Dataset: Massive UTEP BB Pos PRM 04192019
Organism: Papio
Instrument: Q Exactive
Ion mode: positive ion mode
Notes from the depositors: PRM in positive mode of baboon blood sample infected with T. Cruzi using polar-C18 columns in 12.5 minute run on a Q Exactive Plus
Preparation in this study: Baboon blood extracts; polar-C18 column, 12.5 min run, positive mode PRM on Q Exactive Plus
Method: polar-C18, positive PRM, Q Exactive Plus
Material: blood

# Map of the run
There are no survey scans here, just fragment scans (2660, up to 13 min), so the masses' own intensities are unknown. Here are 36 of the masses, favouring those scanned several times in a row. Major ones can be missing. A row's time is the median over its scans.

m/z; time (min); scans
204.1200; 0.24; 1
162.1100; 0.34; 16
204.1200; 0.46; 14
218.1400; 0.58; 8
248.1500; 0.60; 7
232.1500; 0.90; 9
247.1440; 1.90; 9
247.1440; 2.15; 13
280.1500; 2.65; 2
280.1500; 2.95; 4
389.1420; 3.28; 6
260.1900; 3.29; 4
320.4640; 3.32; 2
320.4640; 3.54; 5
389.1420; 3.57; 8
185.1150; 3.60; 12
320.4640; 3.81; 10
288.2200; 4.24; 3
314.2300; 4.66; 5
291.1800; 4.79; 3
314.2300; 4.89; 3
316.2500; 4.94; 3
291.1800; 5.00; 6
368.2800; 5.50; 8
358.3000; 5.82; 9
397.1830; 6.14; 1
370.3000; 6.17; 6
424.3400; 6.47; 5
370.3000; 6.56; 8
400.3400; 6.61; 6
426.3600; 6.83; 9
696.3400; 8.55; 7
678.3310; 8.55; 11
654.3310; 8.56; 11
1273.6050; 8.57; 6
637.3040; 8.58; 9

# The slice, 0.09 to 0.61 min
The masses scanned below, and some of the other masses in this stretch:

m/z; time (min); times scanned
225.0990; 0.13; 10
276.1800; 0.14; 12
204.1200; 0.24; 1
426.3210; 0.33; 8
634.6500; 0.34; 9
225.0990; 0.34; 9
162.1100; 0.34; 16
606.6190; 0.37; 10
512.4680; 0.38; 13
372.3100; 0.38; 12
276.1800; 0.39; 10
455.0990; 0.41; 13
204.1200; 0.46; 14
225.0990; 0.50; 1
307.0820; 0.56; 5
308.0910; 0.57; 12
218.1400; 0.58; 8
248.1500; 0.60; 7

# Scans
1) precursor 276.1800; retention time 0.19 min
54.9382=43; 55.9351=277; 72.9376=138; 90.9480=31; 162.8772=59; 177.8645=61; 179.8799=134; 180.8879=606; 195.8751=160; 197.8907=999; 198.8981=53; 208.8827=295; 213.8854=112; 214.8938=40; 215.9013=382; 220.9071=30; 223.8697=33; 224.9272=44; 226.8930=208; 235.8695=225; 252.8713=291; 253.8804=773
Reads as inorganic or metal-containing ion. Estimated probability 0.80.

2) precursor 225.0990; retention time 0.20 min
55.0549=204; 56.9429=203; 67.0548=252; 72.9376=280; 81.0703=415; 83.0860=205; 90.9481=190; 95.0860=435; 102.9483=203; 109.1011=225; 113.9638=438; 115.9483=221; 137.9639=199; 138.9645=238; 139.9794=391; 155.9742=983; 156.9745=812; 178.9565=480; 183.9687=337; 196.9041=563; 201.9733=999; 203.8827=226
Reads as inorganic or metal-containing ion. Estimated probability 0.80.

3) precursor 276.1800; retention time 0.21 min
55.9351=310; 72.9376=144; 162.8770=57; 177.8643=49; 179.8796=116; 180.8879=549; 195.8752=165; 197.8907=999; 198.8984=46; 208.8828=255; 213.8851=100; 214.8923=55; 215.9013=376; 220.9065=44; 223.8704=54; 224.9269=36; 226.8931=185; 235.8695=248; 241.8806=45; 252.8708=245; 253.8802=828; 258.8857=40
Reads as inorganic or metal-containing ion. Estimated probability 0.80.

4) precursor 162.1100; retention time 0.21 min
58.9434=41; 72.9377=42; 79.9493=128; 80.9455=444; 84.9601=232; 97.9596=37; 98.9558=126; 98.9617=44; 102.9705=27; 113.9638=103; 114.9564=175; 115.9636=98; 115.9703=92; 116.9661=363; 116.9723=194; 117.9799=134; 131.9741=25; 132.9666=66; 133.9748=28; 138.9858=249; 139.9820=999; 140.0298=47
Reads as inorganic or metal-containing ion. Estimated probability 0.80.

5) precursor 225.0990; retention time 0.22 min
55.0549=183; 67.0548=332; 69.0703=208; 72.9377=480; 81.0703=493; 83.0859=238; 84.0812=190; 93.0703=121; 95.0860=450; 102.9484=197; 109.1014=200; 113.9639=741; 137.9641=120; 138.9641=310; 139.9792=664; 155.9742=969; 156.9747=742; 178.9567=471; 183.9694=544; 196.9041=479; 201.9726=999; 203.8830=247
Reads as inorganic or metal-containing ion. Estimated probability 0.80.

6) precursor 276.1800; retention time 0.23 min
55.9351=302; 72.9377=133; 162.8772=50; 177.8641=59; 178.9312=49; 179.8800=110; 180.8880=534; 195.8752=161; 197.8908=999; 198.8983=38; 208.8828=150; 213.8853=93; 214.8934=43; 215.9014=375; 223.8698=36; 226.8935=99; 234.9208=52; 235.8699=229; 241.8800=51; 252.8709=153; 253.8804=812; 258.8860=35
Reads as inorganic or metal-containing ion. Estimated probability 0.80.

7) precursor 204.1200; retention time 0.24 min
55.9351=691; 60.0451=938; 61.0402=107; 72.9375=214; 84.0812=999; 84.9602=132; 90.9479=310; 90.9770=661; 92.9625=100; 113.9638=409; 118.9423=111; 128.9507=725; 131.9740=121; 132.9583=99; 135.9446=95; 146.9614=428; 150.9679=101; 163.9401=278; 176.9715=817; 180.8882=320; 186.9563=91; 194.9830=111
Reads as inorganic or metal-containing ion. Estimated probability 0.80.

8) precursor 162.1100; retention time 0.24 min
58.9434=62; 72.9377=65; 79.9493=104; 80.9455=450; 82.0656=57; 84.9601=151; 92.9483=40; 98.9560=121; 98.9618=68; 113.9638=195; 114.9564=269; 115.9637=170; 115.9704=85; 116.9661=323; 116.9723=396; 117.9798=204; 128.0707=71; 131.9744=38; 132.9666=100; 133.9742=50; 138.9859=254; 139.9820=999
Reads as inorganic or metal-containing ion. Estimated probability 0.80.

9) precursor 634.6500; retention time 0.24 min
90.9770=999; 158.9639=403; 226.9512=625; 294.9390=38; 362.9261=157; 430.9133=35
Reads as inorganic or metal-containing ion. Estimated probability 0.80.

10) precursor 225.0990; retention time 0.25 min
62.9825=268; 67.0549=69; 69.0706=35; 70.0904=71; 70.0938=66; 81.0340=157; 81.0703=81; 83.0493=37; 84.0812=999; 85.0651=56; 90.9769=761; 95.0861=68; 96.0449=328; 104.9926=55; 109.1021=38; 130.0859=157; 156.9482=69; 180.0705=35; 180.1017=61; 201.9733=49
Reads as inorganic or metal-containing ion. A better scan would help confirm this. Estimated probability 0.78.

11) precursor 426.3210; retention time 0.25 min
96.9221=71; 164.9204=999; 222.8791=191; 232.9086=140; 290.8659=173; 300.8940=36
Tentative composition C24H44NO5+. Some main peaks are unassigned, so the spectrum may be mixed.

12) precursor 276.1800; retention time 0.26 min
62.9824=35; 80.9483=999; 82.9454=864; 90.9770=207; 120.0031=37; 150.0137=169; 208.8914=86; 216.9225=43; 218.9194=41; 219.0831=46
Reads as inorganic or metal-containing ion. A better scan would help confirm this. Estimated probability 0.78.

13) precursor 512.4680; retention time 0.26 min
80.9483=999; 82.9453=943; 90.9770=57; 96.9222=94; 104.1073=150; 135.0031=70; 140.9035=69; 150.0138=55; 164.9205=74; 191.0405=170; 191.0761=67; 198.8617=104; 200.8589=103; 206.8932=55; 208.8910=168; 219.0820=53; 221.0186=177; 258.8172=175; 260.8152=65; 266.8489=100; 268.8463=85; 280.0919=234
Small ions: 104.1073 C5H14NO+. Often a marker: 104.1073 (choline); isomers are possible.

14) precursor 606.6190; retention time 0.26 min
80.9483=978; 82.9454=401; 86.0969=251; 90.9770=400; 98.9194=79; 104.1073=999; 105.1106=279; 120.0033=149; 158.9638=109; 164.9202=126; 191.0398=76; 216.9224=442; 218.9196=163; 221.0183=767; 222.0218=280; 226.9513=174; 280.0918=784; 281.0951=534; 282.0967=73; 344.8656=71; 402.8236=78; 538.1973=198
Reads as inorganic or metal-containing ion. Estimated probability 0.80.

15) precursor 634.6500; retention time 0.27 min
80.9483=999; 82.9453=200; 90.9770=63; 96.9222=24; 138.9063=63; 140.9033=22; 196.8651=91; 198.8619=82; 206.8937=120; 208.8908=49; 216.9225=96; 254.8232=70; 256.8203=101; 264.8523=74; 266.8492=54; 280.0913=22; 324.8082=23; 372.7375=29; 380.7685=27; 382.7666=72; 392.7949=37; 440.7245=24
Reads as inorganic or metal-containing ion. Estimated probability 0.80.

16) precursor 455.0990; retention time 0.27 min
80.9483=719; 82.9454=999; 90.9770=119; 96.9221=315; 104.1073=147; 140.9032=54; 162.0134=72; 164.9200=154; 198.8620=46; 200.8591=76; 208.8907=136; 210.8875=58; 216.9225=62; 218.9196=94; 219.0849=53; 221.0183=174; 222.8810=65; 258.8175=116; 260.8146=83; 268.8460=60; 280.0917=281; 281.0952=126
Reads as inorganic or metal-containing ion. Estimated probability 0.80.

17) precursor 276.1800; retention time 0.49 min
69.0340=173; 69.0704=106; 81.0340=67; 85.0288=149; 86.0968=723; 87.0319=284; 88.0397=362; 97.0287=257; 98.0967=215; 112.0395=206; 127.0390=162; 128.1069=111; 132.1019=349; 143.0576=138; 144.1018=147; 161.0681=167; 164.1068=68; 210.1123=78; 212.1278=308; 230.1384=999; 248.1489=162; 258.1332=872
Reads as inorganic or metal-containing ion. A better scan would help confirm this. Estimated probability 0.78.

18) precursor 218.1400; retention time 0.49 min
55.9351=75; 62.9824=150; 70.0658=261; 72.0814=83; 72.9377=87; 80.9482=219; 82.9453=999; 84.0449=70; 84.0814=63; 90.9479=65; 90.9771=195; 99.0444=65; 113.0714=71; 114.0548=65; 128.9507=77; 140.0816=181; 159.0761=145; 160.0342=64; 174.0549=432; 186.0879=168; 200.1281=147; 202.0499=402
The ion is C10H20NO4+. A better scan would help confirm this. Some main peaks are unassigned, so the spectrum may be mixed.

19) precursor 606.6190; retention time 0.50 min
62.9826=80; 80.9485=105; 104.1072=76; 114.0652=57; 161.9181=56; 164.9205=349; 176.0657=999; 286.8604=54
Reads as inorganic or metal-containing ion. A better scan would help confirm this. Estimated probability 0.78.

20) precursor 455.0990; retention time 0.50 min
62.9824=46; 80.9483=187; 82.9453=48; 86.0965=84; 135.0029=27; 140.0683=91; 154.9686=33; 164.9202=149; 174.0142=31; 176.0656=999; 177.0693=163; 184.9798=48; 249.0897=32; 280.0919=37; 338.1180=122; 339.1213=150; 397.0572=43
Reads as inorganic or metal-containing ion. A better scan would help confirm this. Estimated probability 0.78.

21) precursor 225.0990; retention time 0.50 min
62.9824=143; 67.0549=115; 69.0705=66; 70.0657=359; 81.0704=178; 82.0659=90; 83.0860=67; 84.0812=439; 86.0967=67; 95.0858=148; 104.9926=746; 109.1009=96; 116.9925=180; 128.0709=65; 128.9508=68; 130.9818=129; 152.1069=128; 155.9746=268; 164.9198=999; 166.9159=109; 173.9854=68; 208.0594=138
Reads as inorganic or metal-containing ion. A better scan would help confirm this. Estimated probability 0.78.

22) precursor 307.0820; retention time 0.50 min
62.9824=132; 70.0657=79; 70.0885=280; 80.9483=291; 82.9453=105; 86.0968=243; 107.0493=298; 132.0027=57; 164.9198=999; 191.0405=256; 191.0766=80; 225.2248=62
Small ions: 86.0968 C5H12N+, 70.0657 C4H8N+. Often a marker: 86.0968 (leucine or isoleucine immonium); isomers are possible.

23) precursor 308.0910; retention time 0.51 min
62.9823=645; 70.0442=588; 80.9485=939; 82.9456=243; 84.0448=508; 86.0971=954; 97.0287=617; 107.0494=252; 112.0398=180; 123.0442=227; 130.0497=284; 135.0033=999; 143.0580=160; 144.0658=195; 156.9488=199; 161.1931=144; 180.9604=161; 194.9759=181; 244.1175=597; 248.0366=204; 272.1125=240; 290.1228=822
Ion C10H18N3O6S+, likely [M+H]+ of C10H17N3O6S; structure open.

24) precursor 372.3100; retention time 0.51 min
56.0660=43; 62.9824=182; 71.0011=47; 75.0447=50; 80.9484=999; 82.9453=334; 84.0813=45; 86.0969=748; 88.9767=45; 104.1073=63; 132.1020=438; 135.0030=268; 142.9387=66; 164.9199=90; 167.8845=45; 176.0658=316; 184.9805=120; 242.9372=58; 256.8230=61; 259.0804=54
Tentative composition C21H42NO4+. Some main peaks are unassigned, so the spectrum may be mixed.

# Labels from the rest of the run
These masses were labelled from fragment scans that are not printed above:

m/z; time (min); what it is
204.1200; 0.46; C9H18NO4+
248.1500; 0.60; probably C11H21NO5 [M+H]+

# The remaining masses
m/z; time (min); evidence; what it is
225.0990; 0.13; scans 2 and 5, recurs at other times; probably an inorganic or metal-containing ion (perhaps background, or a peak's tail)
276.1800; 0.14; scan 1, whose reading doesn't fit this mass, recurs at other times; not assigned (perhaps background, or a peak's tail)
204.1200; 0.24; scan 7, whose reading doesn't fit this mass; not assigned
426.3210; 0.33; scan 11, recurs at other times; tentatively C24H44NO5+ (the spectrum may be mixed) (perhaps background, or a peak's tail)
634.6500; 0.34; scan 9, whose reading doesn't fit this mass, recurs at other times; not assigned (perhaps background, or a peak's tail)
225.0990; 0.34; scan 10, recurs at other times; probably an inorganic or metal-containing ion (perhaps background, or a peak's tail)
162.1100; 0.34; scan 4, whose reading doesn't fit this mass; not assigned
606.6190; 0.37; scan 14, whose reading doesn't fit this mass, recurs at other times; not assigned (perhaps background, or a peak's tail)
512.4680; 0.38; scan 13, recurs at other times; not assigned (perhaps background, or a peak's tail)
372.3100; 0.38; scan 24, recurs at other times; tentatively C21H42NO4+ (the spectrum may be mixed) (perhaps background, or a peak's tail)
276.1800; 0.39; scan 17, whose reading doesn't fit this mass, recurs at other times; not assigned (perhaps background, or a peak's tail)
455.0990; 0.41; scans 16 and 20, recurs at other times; probably an inorganic or metal-containing ion (perhaps background, or a peak's tail)
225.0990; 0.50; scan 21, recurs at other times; probably an inorganic or metal-containing ion (perhaps background, or a peak's tail)
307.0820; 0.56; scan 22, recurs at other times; not assigned (perhaps background, or a peak's tail)
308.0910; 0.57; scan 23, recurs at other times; probably C10H17N3O6S [M+H]+ (perhaps background, or a peak's tail)
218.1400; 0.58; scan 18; probably C10H20NO4+ (the spectrum may be mixed)